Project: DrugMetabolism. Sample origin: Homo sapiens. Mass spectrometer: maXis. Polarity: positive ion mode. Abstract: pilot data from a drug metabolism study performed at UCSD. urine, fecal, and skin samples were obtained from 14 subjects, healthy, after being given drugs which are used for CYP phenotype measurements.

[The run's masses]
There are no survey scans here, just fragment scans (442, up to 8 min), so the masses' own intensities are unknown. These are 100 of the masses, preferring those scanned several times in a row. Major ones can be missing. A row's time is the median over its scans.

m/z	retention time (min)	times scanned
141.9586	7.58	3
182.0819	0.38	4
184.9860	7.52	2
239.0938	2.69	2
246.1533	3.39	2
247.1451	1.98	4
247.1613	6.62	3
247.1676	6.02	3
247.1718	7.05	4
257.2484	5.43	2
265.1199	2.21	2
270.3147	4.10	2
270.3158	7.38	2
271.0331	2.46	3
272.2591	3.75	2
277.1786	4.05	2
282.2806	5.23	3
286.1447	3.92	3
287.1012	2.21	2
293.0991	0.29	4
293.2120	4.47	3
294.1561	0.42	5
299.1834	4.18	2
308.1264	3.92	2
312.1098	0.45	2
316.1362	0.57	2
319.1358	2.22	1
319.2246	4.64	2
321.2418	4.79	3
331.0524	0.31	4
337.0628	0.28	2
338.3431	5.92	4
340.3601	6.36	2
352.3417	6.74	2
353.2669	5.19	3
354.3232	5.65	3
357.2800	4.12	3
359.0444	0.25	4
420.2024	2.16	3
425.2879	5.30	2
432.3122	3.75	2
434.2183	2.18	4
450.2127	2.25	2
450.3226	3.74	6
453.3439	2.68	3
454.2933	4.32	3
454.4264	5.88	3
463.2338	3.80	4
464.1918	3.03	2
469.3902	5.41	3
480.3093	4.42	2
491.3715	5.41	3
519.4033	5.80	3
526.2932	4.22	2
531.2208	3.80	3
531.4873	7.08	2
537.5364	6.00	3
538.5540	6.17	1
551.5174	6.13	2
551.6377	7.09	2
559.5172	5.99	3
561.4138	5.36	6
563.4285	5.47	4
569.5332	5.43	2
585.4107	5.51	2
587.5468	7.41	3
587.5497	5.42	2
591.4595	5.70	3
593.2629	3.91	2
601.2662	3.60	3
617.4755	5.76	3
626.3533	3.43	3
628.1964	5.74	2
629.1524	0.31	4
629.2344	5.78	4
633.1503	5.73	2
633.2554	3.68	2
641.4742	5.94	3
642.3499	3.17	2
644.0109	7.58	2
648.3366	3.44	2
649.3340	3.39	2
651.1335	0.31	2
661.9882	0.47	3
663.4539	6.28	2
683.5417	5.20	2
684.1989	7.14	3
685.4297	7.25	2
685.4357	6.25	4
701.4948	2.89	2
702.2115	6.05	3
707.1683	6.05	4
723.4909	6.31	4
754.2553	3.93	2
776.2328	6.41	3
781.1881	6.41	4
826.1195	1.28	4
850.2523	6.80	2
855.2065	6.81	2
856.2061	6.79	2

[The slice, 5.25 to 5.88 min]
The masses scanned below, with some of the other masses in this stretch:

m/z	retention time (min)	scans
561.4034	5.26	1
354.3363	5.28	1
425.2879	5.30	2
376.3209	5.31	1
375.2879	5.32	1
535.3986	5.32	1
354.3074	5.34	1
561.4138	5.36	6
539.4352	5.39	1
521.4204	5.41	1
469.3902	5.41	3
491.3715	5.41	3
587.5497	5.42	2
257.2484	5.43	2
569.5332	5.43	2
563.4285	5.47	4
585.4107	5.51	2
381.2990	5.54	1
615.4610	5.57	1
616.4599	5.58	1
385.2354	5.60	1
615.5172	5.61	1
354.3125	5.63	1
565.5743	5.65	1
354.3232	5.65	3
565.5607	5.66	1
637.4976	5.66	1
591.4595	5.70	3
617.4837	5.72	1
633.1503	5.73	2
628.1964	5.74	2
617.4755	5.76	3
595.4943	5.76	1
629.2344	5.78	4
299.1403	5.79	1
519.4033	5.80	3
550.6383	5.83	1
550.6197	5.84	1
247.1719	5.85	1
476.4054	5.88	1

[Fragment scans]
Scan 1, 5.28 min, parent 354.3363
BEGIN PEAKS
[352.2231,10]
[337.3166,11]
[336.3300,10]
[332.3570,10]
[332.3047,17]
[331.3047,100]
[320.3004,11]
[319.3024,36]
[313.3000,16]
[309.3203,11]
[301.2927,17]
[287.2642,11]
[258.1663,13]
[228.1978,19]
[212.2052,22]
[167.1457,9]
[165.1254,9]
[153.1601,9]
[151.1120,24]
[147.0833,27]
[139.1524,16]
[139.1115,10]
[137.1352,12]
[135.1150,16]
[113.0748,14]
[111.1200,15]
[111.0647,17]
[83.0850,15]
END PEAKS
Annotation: Ion formula C22H44NO2+; adduct and structure open. This scan alone may not settle the call. Much of the strong signal is not assigned to this ion.

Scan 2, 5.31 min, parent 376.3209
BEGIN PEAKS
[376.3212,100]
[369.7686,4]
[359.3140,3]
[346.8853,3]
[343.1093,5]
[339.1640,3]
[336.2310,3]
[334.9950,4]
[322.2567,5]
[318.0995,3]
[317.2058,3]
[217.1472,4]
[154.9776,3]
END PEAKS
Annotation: Best ion formula, uncertain: C24H42NO2+. This scan alone may not settle the call.

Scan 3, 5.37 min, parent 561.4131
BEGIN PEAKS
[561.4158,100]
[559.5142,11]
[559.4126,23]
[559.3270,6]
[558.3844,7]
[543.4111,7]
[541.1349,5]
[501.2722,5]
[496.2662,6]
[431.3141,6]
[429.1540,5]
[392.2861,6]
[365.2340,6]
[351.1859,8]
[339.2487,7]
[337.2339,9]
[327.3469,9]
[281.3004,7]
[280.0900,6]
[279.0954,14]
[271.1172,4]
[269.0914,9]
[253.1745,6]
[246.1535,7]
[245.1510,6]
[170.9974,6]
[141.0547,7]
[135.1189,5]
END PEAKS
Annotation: Best ion formula, uncertain: C32H58NaO6+. This scan alone may not settle the call.

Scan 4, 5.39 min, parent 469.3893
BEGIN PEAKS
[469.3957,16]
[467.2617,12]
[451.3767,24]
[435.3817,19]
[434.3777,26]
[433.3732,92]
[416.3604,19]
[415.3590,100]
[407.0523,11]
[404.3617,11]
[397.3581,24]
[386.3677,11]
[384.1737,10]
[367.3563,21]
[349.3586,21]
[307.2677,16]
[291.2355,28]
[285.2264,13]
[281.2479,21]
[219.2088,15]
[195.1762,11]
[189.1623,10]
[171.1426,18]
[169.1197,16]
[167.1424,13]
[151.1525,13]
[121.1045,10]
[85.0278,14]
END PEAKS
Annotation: Best ion formula, uncertain: C28H53O5+.

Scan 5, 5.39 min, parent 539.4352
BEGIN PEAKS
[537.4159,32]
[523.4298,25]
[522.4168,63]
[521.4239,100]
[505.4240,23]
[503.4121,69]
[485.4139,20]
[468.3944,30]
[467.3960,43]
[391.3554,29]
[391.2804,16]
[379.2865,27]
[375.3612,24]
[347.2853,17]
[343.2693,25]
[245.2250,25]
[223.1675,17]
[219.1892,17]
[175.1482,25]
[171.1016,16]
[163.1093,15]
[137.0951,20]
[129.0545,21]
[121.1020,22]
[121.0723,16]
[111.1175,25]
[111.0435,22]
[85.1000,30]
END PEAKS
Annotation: Best ion formula, uncertain: C32H59O6+. This scan alone may not settle the call.

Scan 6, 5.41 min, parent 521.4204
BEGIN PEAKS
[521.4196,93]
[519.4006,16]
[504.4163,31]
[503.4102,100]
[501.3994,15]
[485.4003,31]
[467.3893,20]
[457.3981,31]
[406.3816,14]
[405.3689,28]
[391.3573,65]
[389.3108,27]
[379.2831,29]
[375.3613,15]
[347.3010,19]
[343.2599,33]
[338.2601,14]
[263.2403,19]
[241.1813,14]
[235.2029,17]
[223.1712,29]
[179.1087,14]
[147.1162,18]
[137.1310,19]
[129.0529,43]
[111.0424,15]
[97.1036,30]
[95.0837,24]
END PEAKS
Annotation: Best ion formula, uncertain: C32H57O5+. This scan alone may not settle the call.
Peaks:
- 95.0837 C7H11+
- 111.0424 C6H7O2+
- 129.0529 C6H9O3+
- 137.1310 C10H17+
- 147.1162 C11H15+
- 235.2029 C16H27O+
- 241.1813 C14H25O3+
- 375.3613 C26H47O+
- 379.2831 C23H39O4+
- 391.3573 C26H47O2+
- 405.3689 C27H49O2+
- 457.3981 C31H53O2+
- 467.3893 C32H51O2+
- 485.4003 C32H53O3+
- 503.4102 C32H55O4+
- 521.4196 C32H57O5+ (precursor)

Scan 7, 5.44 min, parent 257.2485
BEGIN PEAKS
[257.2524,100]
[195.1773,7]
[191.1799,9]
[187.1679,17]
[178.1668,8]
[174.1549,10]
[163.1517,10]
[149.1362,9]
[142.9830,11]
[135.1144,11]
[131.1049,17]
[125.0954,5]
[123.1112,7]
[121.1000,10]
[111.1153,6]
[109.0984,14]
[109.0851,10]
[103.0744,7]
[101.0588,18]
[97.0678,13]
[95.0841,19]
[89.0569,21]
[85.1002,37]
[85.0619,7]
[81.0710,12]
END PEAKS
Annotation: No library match. No confident formula. Low-mass fragments fit 111.1153 C8H15+, 85.1002 C6H13+.

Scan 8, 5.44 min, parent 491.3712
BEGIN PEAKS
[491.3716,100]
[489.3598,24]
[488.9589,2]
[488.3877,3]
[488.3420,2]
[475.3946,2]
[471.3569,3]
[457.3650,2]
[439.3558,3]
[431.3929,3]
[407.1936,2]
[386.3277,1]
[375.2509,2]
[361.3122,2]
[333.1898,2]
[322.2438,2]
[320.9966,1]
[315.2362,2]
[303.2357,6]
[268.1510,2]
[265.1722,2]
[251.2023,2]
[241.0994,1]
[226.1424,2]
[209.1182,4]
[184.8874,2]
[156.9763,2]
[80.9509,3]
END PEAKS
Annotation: Best ion formula, uncertain: C28H52NaO5+. Another ion of the same compound would help confirm this.

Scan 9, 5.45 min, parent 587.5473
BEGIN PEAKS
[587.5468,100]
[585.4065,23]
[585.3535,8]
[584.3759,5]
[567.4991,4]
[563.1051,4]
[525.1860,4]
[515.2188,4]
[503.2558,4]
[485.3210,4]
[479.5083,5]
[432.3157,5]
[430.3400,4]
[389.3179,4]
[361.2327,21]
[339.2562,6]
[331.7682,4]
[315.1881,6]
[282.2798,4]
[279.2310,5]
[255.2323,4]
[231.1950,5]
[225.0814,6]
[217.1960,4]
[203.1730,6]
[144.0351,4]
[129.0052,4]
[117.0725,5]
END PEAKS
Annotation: Ion formula C36H72N2NaO2+; adduct and structure open. Another ion of the same compound would help confirm this.

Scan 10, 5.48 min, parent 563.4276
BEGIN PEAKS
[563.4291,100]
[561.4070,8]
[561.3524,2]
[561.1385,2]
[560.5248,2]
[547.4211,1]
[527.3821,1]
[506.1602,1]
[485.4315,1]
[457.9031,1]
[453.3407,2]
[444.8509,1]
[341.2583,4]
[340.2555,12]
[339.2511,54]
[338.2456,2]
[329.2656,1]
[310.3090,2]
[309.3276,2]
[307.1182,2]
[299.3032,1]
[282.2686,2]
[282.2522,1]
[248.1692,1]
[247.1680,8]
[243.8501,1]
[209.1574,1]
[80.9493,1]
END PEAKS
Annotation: Ion C32H60NaO6+, likely [M+Na]+ of C32H60O6; structure open.

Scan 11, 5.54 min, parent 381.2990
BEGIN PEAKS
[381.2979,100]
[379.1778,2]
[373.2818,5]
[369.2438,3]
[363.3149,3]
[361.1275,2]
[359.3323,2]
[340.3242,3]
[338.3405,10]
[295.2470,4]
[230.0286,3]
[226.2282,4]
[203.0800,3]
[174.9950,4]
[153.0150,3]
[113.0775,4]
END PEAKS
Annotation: Ion formula C21H42NaO4+; adduct and structure open. Another ion of the same compound would help confirm this.

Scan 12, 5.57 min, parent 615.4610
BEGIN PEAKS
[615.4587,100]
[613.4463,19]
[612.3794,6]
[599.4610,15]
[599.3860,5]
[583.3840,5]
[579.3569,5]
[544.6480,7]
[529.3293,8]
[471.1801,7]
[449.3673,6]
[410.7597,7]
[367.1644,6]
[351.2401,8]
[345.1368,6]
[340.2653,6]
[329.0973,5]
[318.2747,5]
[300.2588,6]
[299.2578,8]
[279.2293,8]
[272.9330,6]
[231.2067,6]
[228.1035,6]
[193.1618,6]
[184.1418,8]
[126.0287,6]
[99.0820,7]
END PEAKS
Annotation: Best ion formula, uncertain: C38H63O6+. This scan alone may not settle the call.

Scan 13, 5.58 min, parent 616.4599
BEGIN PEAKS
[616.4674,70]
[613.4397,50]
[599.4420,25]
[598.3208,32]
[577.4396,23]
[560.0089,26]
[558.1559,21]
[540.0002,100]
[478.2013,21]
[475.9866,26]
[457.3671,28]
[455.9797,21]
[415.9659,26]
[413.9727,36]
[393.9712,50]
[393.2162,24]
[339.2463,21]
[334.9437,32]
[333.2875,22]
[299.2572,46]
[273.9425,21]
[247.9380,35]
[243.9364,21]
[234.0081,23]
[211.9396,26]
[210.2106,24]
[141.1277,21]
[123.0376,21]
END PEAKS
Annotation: Best ion formula, uncertain: C38H63O6+. What was isolated is the M+1 isotope of that ion.

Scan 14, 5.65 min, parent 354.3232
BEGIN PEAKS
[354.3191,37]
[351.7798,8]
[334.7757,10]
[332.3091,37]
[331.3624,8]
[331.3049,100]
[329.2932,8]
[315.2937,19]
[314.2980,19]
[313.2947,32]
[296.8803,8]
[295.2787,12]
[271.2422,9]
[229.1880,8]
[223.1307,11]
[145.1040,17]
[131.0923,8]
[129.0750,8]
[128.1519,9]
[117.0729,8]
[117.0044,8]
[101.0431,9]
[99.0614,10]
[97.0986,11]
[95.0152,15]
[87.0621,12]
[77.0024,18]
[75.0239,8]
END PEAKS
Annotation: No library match. No confident formula.

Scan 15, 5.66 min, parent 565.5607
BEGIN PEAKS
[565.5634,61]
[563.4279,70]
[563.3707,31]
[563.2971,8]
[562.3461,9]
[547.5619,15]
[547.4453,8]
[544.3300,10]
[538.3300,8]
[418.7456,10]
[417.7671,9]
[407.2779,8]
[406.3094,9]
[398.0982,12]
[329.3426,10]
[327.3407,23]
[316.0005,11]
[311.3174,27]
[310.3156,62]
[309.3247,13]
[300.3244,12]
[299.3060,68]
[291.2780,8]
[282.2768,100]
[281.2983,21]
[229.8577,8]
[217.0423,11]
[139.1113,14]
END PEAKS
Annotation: Best ion formula, uncertain: C36H73N2O2+. This scan alone may not settle the call.

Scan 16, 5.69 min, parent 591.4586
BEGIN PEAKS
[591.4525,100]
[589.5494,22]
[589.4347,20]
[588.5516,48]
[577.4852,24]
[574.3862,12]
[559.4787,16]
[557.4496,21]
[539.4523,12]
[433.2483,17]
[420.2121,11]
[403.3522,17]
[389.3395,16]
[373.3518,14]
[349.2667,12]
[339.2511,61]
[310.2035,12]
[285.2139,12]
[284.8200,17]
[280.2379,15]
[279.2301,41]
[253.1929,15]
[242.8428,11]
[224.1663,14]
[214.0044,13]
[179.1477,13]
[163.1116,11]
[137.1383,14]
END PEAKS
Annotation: Best ion formula, uncertain: C36H63O6+. This scan alone may not settle the call. Much of the strong signal is not assigned to this ion.

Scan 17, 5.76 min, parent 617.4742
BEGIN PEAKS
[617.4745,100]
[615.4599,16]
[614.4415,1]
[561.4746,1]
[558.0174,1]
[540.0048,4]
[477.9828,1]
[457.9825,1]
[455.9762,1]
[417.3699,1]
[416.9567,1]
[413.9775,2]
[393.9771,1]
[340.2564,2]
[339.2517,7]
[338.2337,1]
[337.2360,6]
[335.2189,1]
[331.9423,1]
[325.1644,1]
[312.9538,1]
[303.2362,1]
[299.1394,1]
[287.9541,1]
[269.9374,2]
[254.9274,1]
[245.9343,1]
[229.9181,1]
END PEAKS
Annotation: Ion C36H66NaO6+, likely [M+Na]+ of C36H66O6; structure open.

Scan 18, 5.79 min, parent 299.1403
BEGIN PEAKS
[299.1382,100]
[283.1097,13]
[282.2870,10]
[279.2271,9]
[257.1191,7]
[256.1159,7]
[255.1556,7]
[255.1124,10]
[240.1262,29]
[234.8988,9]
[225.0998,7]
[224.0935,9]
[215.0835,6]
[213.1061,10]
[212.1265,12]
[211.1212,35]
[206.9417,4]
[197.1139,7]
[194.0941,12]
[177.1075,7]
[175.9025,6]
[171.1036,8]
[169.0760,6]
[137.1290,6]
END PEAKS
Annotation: Best ion formula, uncertain: C17H19N2O3+. This scan alone may not settle the call.

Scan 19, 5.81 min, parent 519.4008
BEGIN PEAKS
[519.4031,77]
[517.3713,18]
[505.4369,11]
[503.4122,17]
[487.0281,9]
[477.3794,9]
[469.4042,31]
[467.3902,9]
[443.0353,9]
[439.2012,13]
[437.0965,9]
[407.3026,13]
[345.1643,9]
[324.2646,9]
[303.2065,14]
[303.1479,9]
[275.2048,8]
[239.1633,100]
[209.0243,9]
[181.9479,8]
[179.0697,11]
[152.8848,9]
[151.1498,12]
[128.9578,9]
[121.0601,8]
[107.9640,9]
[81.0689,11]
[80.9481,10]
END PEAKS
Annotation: Best ion formula, uncertain: C32H55O5+. This scan alone may not settle the call.

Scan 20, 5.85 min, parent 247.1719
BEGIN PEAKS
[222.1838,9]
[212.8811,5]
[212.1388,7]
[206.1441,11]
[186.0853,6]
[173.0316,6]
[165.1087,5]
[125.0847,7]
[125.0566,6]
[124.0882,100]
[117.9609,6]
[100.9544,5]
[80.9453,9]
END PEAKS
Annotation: Best ion formula, uncertain: C16H23O2+. This scan alone may not settle the call.

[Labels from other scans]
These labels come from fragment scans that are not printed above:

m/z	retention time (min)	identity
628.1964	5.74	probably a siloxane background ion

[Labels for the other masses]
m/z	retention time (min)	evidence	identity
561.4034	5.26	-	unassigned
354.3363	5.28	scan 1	probably C22H44NO2+ (the spectrum may be mixed)
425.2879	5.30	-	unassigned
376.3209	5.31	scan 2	tentatively C24H42NO2+
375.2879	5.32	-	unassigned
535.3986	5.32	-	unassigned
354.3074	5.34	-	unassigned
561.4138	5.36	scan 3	tentatively C32H58NaO6+
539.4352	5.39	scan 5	tentatively C32H59O6+
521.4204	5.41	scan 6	tentatively C32H57O5+
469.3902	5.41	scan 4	tentatively C28H53O5+
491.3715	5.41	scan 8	tentatively C28H52NaO5+
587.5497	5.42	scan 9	probably C36H72N2NaO2+
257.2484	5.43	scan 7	unassigned
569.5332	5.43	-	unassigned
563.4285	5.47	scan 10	probably C32H60O6 [M+Na]+
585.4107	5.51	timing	probably [M+2Na-H]+ of the molecule that gives 563.4285 (C32H60O6)
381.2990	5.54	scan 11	probably C21H42NaO4+
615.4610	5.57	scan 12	tentatively C38H63O6+
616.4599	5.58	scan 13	perhaps an isotope peak of C38H63O6+
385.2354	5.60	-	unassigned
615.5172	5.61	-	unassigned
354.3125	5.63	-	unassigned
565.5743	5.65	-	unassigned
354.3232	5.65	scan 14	unassigned
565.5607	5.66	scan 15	tentatively C36H73N2O2+
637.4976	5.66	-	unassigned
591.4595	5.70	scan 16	tentatively C36H63O6+ (the spectrum may be mixed)
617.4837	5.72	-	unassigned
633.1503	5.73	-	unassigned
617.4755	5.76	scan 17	probably C36H66O6 [M+Na]+
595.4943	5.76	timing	probably [M+H]+ of the molecule that gives 617.4755 (C36H66O6)
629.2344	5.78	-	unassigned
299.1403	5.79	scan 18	tentatively C17H19N2O3+
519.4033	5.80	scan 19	tentatively C32H55O5+
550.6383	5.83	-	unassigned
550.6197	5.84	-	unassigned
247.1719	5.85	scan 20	tentatively C16H23O2+
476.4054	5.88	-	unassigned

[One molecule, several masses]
- At 5.47 min, 2 masses probably come from one molecule, C32H60O6: 563.4285 [M+Na]+ and 585.4107 [M+2Na-H]+.
- At 5.76 min, 2 masses probably come from one molecule, C36H66O6: 617.4755 [M+Na]+ and 595.4943 [M+H]+.